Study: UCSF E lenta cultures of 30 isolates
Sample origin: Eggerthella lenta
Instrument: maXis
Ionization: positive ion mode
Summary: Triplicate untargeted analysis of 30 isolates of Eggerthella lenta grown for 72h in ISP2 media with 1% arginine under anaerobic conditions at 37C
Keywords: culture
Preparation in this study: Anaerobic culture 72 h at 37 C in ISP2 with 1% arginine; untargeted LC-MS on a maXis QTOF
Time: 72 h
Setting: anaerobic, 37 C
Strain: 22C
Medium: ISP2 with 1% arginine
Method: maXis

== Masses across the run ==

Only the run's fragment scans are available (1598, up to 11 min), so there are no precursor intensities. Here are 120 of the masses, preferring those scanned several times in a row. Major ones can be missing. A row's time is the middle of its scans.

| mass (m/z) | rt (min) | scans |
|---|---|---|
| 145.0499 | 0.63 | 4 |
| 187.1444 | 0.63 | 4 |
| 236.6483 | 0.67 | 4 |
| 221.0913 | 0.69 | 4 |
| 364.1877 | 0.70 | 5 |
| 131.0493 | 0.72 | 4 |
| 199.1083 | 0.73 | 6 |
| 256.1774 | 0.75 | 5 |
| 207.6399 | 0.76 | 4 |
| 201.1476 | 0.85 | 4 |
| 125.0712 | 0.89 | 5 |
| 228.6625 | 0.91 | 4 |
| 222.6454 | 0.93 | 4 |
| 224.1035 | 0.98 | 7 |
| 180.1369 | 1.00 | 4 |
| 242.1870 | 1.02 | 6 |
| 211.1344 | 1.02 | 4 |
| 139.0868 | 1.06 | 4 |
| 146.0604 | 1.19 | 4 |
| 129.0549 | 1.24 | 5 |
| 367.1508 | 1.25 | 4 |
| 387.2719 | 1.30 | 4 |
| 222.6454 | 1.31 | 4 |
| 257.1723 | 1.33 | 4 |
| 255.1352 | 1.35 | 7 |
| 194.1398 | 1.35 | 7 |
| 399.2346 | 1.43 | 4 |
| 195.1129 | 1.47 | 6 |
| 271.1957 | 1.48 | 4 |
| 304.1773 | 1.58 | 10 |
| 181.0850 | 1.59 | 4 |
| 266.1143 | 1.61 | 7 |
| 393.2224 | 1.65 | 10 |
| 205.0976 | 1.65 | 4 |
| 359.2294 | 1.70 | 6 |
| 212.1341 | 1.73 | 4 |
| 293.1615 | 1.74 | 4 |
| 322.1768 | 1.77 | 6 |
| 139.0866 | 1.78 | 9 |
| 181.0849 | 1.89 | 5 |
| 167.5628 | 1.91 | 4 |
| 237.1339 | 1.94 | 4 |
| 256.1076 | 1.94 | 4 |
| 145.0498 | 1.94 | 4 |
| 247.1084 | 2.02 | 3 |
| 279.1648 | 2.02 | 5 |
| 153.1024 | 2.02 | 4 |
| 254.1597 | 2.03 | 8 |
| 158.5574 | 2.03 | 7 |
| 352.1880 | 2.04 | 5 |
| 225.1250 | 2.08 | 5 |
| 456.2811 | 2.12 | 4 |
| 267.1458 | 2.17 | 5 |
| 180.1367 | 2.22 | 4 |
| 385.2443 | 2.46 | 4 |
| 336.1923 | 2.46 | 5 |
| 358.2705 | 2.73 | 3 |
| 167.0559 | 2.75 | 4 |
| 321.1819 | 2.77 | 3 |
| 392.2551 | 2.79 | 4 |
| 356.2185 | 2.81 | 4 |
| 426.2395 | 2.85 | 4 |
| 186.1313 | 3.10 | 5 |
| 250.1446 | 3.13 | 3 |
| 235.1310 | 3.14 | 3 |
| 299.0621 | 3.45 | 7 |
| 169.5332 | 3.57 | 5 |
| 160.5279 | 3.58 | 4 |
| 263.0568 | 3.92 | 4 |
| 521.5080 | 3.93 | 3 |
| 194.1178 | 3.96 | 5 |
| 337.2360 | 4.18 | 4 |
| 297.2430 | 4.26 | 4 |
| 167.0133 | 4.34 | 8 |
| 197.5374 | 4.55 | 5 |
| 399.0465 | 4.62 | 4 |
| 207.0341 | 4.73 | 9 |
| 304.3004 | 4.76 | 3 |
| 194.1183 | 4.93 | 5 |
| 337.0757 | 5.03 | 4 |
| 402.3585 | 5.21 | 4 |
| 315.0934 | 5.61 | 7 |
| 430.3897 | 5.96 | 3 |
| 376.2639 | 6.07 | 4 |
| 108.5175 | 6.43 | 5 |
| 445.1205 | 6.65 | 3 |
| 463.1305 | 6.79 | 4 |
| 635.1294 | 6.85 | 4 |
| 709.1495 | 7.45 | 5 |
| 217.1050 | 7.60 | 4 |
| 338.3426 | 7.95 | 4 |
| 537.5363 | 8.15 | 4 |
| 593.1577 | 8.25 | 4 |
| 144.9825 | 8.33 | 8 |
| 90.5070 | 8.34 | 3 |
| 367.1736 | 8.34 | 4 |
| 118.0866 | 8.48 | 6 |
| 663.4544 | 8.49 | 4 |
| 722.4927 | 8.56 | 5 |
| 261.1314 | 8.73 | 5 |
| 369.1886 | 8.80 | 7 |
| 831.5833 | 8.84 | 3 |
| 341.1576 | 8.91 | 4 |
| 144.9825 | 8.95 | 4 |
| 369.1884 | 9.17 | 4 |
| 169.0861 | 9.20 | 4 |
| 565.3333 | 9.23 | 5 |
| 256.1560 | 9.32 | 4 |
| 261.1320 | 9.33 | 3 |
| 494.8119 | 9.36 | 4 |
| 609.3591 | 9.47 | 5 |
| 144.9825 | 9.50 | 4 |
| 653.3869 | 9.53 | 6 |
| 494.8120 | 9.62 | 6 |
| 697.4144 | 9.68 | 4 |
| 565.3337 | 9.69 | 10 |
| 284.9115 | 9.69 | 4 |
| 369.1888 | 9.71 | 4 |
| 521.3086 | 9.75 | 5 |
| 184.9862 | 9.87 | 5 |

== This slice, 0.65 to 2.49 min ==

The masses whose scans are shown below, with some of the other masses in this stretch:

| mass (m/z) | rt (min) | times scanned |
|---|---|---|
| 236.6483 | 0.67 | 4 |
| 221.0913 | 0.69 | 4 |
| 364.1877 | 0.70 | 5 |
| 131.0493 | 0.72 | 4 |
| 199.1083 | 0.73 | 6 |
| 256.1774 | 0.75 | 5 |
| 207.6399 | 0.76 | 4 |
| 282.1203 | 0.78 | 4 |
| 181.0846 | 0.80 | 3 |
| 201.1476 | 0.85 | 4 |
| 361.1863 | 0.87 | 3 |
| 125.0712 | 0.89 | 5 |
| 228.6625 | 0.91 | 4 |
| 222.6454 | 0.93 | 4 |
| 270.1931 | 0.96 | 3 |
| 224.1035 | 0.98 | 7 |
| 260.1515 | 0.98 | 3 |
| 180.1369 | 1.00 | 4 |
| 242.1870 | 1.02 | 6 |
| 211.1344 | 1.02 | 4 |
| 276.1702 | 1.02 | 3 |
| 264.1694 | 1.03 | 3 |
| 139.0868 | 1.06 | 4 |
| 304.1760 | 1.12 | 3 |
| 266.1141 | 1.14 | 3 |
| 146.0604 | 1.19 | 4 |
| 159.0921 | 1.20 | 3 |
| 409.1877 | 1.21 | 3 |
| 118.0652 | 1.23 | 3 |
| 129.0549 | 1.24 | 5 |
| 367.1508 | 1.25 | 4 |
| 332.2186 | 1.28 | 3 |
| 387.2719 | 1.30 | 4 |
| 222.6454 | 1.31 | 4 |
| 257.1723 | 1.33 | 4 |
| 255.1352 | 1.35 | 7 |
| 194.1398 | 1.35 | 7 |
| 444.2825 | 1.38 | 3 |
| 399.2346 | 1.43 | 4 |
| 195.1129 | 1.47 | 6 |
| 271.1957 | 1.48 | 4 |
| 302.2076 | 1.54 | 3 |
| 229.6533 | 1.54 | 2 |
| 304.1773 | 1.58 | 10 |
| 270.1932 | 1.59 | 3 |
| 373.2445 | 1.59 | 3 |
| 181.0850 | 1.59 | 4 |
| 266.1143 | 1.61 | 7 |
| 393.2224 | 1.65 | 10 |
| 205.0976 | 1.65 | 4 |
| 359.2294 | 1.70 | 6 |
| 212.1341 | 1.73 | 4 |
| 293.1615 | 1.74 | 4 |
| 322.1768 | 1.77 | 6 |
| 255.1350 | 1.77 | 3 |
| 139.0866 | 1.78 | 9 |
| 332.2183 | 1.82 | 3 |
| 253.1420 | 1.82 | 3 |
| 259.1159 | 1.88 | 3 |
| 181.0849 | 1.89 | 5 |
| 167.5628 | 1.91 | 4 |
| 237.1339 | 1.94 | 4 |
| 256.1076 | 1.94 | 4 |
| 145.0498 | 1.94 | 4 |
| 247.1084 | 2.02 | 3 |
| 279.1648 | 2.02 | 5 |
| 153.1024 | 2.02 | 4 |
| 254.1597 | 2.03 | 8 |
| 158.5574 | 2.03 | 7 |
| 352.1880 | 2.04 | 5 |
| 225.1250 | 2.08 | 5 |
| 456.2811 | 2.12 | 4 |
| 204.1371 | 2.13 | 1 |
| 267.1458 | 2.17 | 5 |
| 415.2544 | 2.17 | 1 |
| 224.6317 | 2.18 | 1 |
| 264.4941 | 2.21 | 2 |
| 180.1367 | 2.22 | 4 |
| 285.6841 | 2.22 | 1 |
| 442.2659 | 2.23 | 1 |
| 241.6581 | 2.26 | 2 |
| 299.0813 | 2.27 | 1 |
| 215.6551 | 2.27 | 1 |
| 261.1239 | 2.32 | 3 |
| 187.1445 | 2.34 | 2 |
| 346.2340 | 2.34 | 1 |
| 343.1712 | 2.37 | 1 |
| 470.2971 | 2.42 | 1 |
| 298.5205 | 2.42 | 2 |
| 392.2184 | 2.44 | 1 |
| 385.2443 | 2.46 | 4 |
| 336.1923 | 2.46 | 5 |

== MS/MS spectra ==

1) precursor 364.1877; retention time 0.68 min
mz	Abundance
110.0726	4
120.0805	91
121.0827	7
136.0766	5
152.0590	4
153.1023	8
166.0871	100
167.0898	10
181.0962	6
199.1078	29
Likely formula C18H25N3O5 ([M+H]+, ion C18H26N3O5+).
Fragment ions:
- 199.1078 = C9H15N2O3+
- 166.0871 = C9H12NO2+
- 153.1023 = C8H13N2O+
- 136.0766 = C8H10NO+
- 120.0805 = C8H10N+

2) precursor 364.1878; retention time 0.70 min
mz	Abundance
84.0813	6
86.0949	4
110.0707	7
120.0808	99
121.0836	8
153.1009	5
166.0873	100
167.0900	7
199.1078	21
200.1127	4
Likely formula C18H25N3O5 ([M+H]+, ion C18H26N3O5+).
Fragment ions:
- 199.1078 = C9H15N2O3+
- 166.0873 = C9H12NO2+
- 120.0808 = C8H10N+
- 110.0707 = C5H8N3+
- 84.0813 = C5H10N+

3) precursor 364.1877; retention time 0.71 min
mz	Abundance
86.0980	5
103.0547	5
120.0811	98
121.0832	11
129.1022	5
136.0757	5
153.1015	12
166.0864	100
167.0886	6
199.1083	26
Likely formula C18H25N3O5 ([M+H]+, ion C18H26N3O5+).
Fragment ions:
- 199.1083 = C9H15N2O3+
- 166.0864 = C9H12NO2+
- 153.1015 = C8H13N2O+
- 136.0757 = C8H10NO+
- 129.1022 = C6H13N2O+
- 120.0811 = C8H10N+
- 103.0547 = C8H7+

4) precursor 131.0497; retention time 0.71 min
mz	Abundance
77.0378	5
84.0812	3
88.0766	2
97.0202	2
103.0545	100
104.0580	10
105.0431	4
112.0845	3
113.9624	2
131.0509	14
Composition C9H7O+; not identified further.
Fragment ions:
- 131.0509 = precursor
- 103.0545 = C8H7+
- 77.0378 = C6H5+

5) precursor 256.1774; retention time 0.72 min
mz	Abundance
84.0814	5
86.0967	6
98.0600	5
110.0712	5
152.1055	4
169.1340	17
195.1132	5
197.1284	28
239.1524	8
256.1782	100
Likely formula C11H21N5O2 ([M+H]+, ion C11H22N5O2+).
Fragment ions:
- 256.1782 = precursor
- 197.1284 = C10H17N2O2+
- 195.1132 = C10H15N2O2+
- 169.1340 = C9H17N2O+
- 152.1055 = C7H12N4+•
- 110.0712 = C5H8N3+
- 98.0600 = C5H8NO+
- 86.0967 = C5H12N+
- 84.0814 = C5H10N+
Ranked candidates for C11H21N5O2 [M+H]+:
- 0.11 CC(C)C1NC(=O)C(CCCNC(=N)N)NC1=O (in silico)
- 0.89 none of these

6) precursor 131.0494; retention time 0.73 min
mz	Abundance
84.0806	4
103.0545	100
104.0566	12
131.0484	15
Composition C9H7O+; not identified further.
Fragment ions:
- 131.0484 = precursor
- 103.0545 = C8H7+

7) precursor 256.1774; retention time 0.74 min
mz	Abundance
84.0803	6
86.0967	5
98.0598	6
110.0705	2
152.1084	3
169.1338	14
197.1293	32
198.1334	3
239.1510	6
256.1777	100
Likely formula C11H21N5O2 ([M+H]+, ion C11H22N5O2+).
Fragment ions:
- 256.1777 = precursor
- 239.1510 = C11H19N4O2+
- 197.1293 = C10H17N2O2+
- 169.1338 = C9H17N2O+
- 110.0705 = C5H8N3+
- 98.0598 = C5H8NO+
- 86.0967 = C5H12N+
- 84.0803 = C5H10N+
Ranked candidates for C11H21N5O2 [M+H]+:
- 0.11 CC(C)C1NC(=O)C(CCCNC(=N)N)NC1=O (in silico)
- 0.89 none of these

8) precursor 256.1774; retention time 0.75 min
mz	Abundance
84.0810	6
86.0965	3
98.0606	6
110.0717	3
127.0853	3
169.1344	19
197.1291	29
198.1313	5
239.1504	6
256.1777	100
Likely formula C11H21N5O2 ([M+H]+, ion C11H22N5O2+).
Fragment ions:
- 256.1777 = precursor
- 239.1504 = C11H19N4O2+
- 197.1291 = C10H17N2O2+
- 169.1344 = C9H17N2O+
- 110.0717 = C5H8N3+
- 98.0606 = C5H8NO+
- 86.0965 = C5H12N+
- 84.0810 = C5H10N+
Ranked candidates for C11H21N5O2 [M+H]+:
- 0.11 CC(C)C1NC(=O)C(CCCNC(=N)N)NC1=O (in silico)
- 0.89 none of these

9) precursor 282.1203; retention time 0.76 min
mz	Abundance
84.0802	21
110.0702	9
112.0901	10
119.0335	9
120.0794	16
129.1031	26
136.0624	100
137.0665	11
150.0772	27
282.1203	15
Likely formula C11H15N5O4 ([M+H]+, ion C11H16N5O4+).
Fragment ions:
- 282.1203 = precursor
- 150.0772 = C6H8N5+
- 136.0624 = C5H6N5+
- 129.1031 = C6H13N2O+
- 119.0335 = C4H7O4+
- 84.0802 = C5H10N+

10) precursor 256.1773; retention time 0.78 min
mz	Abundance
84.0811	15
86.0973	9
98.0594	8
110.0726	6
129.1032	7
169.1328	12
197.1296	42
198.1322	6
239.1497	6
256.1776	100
Likely formula C11H21N5O2 ([M+H]+, ion C11H22N5O2+).
Fragment ions:
- 256.1776 = precursor
- 239.1497 = C11H19N4O2+
- 197.1296 = C10H17N2O2+
- 129.1032 = C6H13N2O+
- 98.0594 = C5H8NO+
- 86.0973 = C5H12N+
- 84.0811 = C5H10N+
Ranked candidates for C11H21N5O2 [M+H]+:
- 0.11 CC(C)C1NC(=O)C(CCCNC(=N)N)NC1=O (in silico)
- 0.89 none of these

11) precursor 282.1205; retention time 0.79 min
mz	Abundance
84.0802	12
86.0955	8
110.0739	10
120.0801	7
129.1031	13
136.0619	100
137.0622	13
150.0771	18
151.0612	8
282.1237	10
Likely formula C11H15N5O4 ([M+H]+, ion C11H16N5O4+).
Fragment ions:
- 151.0612 = C6H7N4O+
- 150.0771 = C6H8N5+
- 136.0619 = C5H6N5+
- 129.1031 = C6H13N2O+
- 120.0801 = C8H10N+
- 84.0802 = C5H10N+

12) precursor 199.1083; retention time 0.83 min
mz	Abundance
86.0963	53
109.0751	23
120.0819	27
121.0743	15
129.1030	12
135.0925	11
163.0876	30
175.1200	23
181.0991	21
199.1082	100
Likely formula C9H14N2O3 ([M+H]+, ion C9H15N2O3+).
Fragment ions:
- 199.1082 = precursor
- 163.0876 = C9H11N2O+
- 135.0925 = C8H11N2+
- 129.1030 = C6H13N2O+
- 120.0819 = C8H10N+
- 86.0963 = C5H12N+
Ranked candidates for C9H14N2O3 [M+H]+:
- 0.41 2-Methyl-3-(2',3',4'-trihydroxybutyl)pyrazine, Cc1nccnc1CC(O)C(O)CO
- 0.10 4-(6-methylpyrazin-2-yl)butane-1,2,3-triol, Cc1cncc(CC(O)C(O)CO)n1
- 0.49 none of these

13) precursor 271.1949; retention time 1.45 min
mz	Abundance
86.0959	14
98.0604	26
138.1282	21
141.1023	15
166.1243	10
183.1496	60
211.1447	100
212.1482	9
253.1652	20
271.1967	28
Small ions: 138.1282 C9H16N+, 86.0959 C5H12N+.

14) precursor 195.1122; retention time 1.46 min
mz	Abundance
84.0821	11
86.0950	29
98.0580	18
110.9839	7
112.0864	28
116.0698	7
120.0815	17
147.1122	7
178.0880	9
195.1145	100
Composition C10H15N2O2+; not identified further. A better scan would help confirm this.

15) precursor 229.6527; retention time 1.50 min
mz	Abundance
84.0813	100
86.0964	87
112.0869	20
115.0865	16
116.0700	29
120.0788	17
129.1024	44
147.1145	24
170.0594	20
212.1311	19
Unassigned.

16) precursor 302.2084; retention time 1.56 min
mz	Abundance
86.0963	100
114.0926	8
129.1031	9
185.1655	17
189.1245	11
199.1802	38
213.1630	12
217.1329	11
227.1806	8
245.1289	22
Likely formula C14H27N3O4 ([M+H]+, ion C14H28N3O4+).
Fragment ions:
- 217.1329 = C13H17N2O+
- 199.1802 = C11H23N2O+
- 189.1245 = C8H17N2O3+
- 185.1655 = C10H21N2O+
- 129.1031 = C6H13N2O+
- 114.0926 = C6H12NO+
- 86.0963 = C5H12N+

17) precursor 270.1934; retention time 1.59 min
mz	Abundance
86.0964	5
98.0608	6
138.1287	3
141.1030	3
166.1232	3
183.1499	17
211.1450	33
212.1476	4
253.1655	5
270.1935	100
Likely formula C12H23N5O2 ([M+H]+, ion C12H24N5O2+).
Fragment ions:
- 270.1935 = precursor
- 253.1655 = C12H21N4O2+
- 211.1450 = C11H19N2O2+
- 183.1499 = C10H19N2O+
- 166.1232 = C10H16NO+
- 141.1030 = C7H13N2O+
- 138.1287 = C9H16N+
- 98.0608 = C5H8NO+
- 86.0964 = C5H12N+
Ranked candidates for C12H23N5O2 [M+H]+:
- 0.44 cyclo(L-Leu-Arg), CC(C)CC1NC(=O)C(CCCNC(=N)N)NC1=O
- 0.07 CCC(C)C1NC(=O)C(CCCNC(=N)N)NC1=O (in silico)
- 0.49 none of these

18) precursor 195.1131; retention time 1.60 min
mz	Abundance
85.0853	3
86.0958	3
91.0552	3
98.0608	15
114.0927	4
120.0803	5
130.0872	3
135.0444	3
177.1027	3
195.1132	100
Composition C10H15N2O2+; not identified further.
Fragment ions:
- 195.1132 = precursor
- 177.1027 = C10H13N2O+
- 135.0444 = C8H7O2+
- 130.0872 = C6H12NO2+
- 120.0803 = C8H10N+
- 98.0608 = C5H8NO+
- 91.0552 = C7H7+
- 86.0958 = C5H12N+

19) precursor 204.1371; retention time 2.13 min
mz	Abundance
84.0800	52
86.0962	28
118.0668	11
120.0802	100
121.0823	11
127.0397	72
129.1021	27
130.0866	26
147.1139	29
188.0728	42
Small ions: 120.0802 C8H10N+, 86.0962 C5H12N+, 84.0800 C5H10N+. Commonly read as 120.0802 (phenylalanine immonium), 86.0962 (leucine or isoleucine immonium), 84.0800 (lysine or pipecolate immonium), though other structures fit.

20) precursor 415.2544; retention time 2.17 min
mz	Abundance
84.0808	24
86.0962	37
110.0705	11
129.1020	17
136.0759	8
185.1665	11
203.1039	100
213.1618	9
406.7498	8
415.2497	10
Ion formula probably C19H35N4O6+. A better scan would help confirm this.
Fragment ions:
- 203.1039 = C8H15N2O4+
- 136.0759 = C8H10NO+
- 129.1020 = C6H13N2O+
- 110.0705 = C5H8N3+
- 86.0962 = C5H12N+
- 84.0808 = C5H10N+

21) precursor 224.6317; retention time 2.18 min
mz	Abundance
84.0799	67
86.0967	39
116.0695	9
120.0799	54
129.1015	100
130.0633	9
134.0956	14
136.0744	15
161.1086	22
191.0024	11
No confident match or formula.

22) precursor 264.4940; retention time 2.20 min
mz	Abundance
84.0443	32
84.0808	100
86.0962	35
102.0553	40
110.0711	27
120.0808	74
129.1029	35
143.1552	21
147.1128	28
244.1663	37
No confident match or formula.

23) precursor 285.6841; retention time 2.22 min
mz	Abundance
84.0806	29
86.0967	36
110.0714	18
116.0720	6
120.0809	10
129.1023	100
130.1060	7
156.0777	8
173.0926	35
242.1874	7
Small ions: 84.0806 C5H10N+. Commonly read as 84.0806 (lysine or pipecolate immonium), though other structures fit.

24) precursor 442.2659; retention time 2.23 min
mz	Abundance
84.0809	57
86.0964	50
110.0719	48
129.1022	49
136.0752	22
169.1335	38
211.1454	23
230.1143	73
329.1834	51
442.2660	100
Likely formula C20H35N5O6 ([M+H]+, ion C20H36N5O6+).
Fragment ions:
- 442.2660 = precursor
- 329.1834 = C14H25N4O5+
- 230.1143 = C9H16N3O4+
- 211.1454 = C11H19N2O2+
- 169.1335 = C9H17N2O+
- 136.0752 = C8H10NO+
- 129.1022 = C6H13N2O+
- 110.0719 = C5H8N3+
- 86.0964 = C5H12N+
- 84.0809 = C5H10N+

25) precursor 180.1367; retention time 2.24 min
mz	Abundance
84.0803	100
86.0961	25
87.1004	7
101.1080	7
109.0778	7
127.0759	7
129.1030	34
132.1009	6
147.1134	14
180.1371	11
Small ions: 101.1080 C5H13N2+, 86.0961 C5H12N+, 84.0803 C5H10N+. Commonly read as 86.0961 (leucine or isoleucine immonium), 84.0803 (lysine or pipecolate immonium), though other structures fit.

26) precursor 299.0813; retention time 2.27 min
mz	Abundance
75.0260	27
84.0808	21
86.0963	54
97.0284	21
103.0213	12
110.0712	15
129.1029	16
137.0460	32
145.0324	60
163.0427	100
[M+H]+ of C11H14N4O4S, probably 5'-Methylthioinosine, CSCC1OC(n2cnc3c(=O)[nH]cnc32)C(O)C1O.
Fragment ions:
- 163.0427 = C6H11O3S+ from *C1OC(CSC)C(O)C1O
- 145.0324 = C6H9O2S+
- 137.0460 = C5H5N4O+ from *n1cnc2c(=O)[nH]cnc21
- 110.0712 = C5H8N3+
- 103.0213 = C4H7OS+
- 97.0284 = C5H5O2+
- 86.0963 = C5H12N+
- 84.0808 = C5H10N+
- 75.0260 = C3H7S+
Ranked candidates for C11H14N4O4S [M+H]+:
- 0.75 5'-Methylthioinosine, CSCC1OC(n2cnc3c(=O)[nH]cnc32)C(O)C1O
- 0.25 none of these

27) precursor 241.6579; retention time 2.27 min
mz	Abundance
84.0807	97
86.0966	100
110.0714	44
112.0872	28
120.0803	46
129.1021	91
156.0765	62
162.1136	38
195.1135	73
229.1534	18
No confident match or formula.

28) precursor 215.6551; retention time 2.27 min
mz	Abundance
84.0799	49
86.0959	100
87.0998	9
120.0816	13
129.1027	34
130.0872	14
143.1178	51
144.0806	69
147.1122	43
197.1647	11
Unknown.

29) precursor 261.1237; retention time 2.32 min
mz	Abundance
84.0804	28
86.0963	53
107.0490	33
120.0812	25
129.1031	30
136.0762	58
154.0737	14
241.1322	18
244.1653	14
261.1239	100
[M+H]+ of C14H16N2O3; a weak lead is cyclo(tyrosyl-prolyl), O=C1NC(Cc2ccc(O)cc2)C(=O)N2CCCC12 or something close to it.
Fragment ions:
- 261.1239 = precursor
- 154.0737 = C7H10N2O2+•
- 136.0762 = C8H10NO+
- 129.1031 = C6H13N2O+
- 120.0812 = C8H10N+
- 107.0490 = C7H7O+
- 86.0963 = C5H12N+
- 84.0804 = C5H10N+

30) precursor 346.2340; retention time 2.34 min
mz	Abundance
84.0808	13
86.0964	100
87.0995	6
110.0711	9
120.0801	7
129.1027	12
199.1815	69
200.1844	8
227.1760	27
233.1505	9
[M+H]+ of C16H31N3O5; a weak lead is Leu-Leu-Thr, CC(C)CC(N)C(=O)NC(CC(C)C)C(=O)NC(C(=O)O)C(C)O or something close to it.
Fragment ions:
- 233.1505 = C10H21N2O4+
- 227.1760 = C12H23N2O2+
- 199.1815 = C11H23N2O+
- 129.1027 = C6H13N2O+
- 120.0801 = C8H10N+
- 110.0711 = C5H8N3+
- 86.0964 = C5H12N+
- 84.0808 = C5H10N+

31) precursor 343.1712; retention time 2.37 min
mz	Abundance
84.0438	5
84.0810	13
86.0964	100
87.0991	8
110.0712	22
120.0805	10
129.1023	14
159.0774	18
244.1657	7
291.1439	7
Small ions: 120.0805 C8H10N+, 110.0712 C5H8N3+, 86.0964 C5H12N+, 84.0810 C5H10N+. Commonly read as 110.0712 (histidine immonium), 86.0964 (leucine or isoleucine immonium), though other structures fit.

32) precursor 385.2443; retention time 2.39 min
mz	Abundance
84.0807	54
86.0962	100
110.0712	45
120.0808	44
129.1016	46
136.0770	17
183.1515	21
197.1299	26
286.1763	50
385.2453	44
Likely formula C18H32N4O5 ([M+H]+, ion C18H33N4O5+).
Fragment ions:
- 385.2453 = precursor
- 286.1763 = C13H24N3O4+
- 197.1299 = C10H17N2O2+
- 129.1016 = C6H13N2O+
- 120.0808 = C8H10N+
- 110.0712 = C5H8N3+
- 86.0962 = C5H12N+
- 84.0807 = C5H10N+

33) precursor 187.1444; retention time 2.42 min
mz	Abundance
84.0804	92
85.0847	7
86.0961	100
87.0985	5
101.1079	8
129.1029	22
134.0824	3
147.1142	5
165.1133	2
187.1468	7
Likely formula C9H18N2O2 ([M+H]+, ion C9H19N2O2+).
Fragment ions:
- 129.1029 = C6H13N2O+
- 101.1079 = C5H13N2+
- 86.0961 = C5H12N+
- 84.0804 = C5H10N+

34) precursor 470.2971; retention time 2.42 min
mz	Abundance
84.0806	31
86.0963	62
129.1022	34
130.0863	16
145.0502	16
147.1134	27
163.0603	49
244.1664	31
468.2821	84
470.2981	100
Ion formula probably C22H40N5O6+.
Fragment ions:
- 470.2981 = precursor
- 244.1664 = C11H22N3O3+
- 163.0603 = C6H11O5+
- 147.1134 = C6H15N2O2+
- 130.0863 = C6H12NO2+
- 129.1022 = C6H13N2O+
- 86.0963 = C5H12N+
- 84.0806 = C5H10N+

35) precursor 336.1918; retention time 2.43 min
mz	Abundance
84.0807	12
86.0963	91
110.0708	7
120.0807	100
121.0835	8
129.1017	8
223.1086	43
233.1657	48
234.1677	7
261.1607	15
[M+H]+ of C17H25N3O4; a weak lead is Leu-Phe-Gly, CC(C)CC(N)C(=O)NC(Cc1ccccc1)C(=O)NCC(=O)O or something close to it.
Fragment ions:
- 261.1607 = C15H21N2O2+
- 233.1657 = C14H21N2O+
- 223.1086 = C11H15N2O3+
- 129.1017 = C6H13N2O+
- 120.0807 = C8H10N+
- 110.0708 = C5H8N3+
- 86.0963 = C5H12N+
- 84.0807 = C5H10N+
Ranked candidates for C17H25N3O4 [M+H]+:
- 0.38 Leu-Phe-Gly, CC(C)CC(N)C(=O)NC(Cc1ccccc1)C(=O)NCC(=O)O
- 0.07 Ile-Phe-Gly, CCC(C)C(N)C(=O)NC(Cc1ccccc1)C(=O)NCC(=O)O
- 0.55 none of these

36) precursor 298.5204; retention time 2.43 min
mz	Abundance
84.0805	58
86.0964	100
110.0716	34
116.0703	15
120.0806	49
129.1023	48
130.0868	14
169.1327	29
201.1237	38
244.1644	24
Small ions: 86.0964 C5H12N+, 84.0805 C5H10N+. Commonly read as 86.0964 (leucine or isoleucine immonium), 84.0805 (lysine or pipecolate immonium), though other structures fit.

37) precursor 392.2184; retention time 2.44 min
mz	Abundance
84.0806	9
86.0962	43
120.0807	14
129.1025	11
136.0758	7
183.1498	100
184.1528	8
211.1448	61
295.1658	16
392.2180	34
[M+H]+ of C20H29N3O5; a weak lead is Pro-Leu-Tyr, CC(C)CC(NC(=O)C1CCCN1)C(=O)NC(Cc1ccc(O)cc1)C(=O)O or something close to it.
Fragment ions:
- 392.2180 = precursor
- 295.1658 = C15H23N2O4+
- 211.1448 = C11H19N2O2+
- 183.1498 = C10H19N2O+
- 136.0758 = C8H10NO+
- 129.1025 = C6H13N2O+
- 120.0807 = C8H10N+
- 86.0962 = C5H12N+
- 84.0806 = C5H10N+
Ranked candidates for C20H29N3O5 [M+H]+:
- 0.13 Pro-Leu-Tyr, CC(C)CC(NC(=O)C1CCCN1)C(=O)NC(Cc1ccc(O)cc1)C(=O)O
- 0.07 Pro-Ile-Tyr, CCC(C)C(NC(=O)C1CCCN1)C(=O)NC(Cc1ccc(O)cc1)C(=O)O
- 0.80 none of these

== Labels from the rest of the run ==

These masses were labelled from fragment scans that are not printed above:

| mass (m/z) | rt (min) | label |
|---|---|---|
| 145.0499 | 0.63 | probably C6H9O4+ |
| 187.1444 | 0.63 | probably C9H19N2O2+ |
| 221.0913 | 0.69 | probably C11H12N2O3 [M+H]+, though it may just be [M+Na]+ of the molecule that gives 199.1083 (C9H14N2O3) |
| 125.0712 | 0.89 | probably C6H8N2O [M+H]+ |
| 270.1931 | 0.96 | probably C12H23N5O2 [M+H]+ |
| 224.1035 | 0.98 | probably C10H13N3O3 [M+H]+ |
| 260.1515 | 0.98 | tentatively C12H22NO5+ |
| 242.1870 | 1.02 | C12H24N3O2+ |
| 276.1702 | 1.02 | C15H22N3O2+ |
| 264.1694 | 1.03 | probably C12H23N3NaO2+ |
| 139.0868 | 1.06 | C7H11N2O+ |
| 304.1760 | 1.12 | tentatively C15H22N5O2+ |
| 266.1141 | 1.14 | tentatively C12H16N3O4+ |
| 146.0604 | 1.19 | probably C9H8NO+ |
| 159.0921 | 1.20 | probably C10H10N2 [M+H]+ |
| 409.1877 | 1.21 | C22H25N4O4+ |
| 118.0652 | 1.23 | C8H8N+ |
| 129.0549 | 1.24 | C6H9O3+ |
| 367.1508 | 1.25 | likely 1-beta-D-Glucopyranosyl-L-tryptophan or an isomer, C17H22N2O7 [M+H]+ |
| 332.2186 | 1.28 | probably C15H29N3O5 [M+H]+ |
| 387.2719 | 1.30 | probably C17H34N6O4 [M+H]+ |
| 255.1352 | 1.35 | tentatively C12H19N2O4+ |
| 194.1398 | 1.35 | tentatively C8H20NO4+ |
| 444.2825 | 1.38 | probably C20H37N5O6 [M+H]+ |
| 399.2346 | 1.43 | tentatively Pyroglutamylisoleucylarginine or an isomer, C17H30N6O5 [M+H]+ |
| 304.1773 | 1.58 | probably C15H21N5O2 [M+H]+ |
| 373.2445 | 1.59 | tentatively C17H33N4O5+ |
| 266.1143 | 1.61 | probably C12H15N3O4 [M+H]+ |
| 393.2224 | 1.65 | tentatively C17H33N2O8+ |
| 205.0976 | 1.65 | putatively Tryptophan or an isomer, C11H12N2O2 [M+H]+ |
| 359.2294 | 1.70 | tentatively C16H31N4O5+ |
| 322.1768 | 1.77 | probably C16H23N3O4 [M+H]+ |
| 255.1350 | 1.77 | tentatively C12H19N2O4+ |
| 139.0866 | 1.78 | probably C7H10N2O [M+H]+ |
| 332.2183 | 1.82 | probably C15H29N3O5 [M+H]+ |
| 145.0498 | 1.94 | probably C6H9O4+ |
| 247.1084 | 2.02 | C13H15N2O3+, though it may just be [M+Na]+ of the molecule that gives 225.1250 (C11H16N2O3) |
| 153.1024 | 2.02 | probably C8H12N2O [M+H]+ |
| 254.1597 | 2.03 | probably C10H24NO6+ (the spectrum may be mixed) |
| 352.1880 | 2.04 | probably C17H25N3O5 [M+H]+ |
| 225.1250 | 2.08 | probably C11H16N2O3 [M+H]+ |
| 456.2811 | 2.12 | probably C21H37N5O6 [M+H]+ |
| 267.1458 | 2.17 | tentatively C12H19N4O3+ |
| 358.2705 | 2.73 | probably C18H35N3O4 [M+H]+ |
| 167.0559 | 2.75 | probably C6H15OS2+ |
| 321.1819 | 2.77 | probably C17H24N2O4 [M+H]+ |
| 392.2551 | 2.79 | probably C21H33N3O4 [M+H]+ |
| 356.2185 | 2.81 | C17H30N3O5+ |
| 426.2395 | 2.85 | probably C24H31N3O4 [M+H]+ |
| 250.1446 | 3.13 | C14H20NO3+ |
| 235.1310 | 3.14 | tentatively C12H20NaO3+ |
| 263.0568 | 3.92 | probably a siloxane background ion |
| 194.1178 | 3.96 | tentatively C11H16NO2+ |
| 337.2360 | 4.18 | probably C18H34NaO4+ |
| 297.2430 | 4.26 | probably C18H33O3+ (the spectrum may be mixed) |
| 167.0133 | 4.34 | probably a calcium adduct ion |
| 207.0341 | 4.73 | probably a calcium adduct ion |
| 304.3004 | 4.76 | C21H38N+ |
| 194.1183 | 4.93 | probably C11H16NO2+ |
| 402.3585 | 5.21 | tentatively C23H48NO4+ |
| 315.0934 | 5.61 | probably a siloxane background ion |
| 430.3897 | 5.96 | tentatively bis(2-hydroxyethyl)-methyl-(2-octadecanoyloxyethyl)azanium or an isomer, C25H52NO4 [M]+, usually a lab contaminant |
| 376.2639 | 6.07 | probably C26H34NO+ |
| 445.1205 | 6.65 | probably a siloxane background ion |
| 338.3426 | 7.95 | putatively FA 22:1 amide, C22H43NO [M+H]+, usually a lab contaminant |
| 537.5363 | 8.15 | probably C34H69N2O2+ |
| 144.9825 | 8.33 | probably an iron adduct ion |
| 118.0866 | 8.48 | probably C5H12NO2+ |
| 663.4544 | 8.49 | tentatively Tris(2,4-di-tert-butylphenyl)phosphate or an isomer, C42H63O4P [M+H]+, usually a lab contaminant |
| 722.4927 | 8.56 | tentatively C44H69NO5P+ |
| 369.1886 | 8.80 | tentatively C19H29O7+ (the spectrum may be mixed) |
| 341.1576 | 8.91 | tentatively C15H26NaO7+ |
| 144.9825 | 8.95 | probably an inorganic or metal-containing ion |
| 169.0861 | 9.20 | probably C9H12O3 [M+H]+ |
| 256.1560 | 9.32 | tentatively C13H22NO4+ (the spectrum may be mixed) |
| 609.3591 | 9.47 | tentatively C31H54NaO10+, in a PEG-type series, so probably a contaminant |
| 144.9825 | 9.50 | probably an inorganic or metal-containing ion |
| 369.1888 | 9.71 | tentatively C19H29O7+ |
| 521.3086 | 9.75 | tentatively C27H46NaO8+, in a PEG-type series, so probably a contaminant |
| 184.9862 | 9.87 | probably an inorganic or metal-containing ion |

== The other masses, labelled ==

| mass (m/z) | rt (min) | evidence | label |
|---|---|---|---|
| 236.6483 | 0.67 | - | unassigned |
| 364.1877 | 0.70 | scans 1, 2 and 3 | probably C18H25N3O5 [M+H]+ |
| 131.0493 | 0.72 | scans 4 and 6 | C9H7O+ |
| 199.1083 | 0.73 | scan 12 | probably C9H14N2O3 [M+H]+ |
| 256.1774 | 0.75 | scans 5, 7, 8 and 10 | probably C11H21N5O2 [M+H]+ |
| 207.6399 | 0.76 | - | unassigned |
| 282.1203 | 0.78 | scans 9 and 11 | probably C11H15N5O4 [M+H]+ |
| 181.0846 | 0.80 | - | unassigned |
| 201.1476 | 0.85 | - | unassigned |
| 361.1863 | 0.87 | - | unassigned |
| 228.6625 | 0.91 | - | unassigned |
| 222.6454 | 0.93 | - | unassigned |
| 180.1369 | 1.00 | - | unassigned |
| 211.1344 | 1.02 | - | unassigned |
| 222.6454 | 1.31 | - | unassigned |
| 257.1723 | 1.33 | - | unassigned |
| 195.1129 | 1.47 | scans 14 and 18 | probably C10H15N2O2+ |
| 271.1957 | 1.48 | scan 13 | unassigned |
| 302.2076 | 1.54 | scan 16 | probably C14H27N3O4 [M+H]+ |
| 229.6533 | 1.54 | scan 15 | unassigned |
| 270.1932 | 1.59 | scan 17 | probably C12H23N5O2 [M+H]+ |
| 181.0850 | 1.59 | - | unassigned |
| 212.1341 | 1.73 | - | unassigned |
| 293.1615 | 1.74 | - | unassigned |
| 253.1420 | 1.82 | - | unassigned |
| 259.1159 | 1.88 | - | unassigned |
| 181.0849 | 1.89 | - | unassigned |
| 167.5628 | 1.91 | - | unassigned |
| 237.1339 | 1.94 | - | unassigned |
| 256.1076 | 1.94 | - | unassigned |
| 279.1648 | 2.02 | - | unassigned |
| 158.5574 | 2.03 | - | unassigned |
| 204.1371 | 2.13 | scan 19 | unassigned |
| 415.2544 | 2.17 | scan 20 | tentatively C19H35N4O6+ |
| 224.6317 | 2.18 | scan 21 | unassigned |
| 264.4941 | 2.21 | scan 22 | unassigned |
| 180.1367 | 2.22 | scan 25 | unassigned |
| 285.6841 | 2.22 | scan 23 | unassigned |
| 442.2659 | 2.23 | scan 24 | probably C20H35N5O6 [M+H]+ |
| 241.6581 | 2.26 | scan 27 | unassigned |
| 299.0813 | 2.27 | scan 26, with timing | likely 5'-Methylthioinosine, C11H14N4O4S [M+H]+, though it may just be [M+K]+ of the molecule that gives 261.1239 (tentatively cyclo(tyrosyl-prolyl) or an isomer) |
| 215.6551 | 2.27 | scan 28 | unassigned |
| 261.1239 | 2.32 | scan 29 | tentatively cyclo(tyrosyl-prolyl) or an isomer, C14H16N2O3 [M+H]+ |
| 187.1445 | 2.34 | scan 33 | probably C9H18N2O2 [M+H]+ |
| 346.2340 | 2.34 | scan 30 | tentatively Leu-Leu-Thr or an isomer, C16H31N3O5 [M+H]+ |
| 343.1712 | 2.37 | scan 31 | unassigned |
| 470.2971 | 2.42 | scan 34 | tentatively C22H40N5O6+ |
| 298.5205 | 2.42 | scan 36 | unassigned |
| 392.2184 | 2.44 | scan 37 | tentatively Pro-Leu-Tyr or an isomer, C20H29N3O5 [M+H]+ |
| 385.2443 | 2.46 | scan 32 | probably C18H32N4O5 [M+H]+ |
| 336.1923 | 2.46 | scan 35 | tentatively Leu-Phe-Gly or an isomer, C17H25N3O4 [M+H]+ |
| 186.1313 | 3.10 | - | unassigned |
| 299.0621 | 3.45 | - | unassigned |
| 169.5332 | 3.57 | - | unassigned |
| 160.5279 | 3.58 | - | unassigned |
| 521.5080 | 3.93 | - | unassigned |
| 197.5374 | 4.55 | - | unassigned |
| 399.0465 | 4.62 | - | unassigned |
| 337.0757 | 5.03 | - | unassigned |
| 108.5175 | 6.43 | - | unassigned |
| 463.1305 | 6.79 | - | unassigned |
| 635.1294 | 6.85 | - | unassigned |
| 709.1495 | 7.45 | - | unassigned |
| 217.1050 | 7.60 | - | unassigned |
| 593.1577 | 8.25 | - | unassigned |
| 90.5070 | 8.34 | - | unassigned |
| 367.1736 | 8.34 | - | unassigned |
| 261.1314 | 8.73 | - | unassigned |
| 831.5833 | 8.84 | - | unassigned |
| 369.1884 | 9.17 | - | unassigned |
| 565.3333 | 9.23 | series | probably a PEG-type polymer or detergent, in a series with steps of C2H4O |
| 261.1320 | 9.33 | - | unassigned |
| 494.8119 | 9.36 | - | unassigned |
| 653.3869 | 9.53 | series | probably a PEG-type polymer or detergent, in a series with steps of C2H4O |
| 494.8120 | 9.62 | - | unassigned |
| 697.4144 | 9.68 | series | probably a PEG-type polymer or detergent, in a series with steps of C2H4O |
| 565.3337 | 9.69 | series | probably a PEG-type polymer or detergent, in a series with steps of C2H4O |
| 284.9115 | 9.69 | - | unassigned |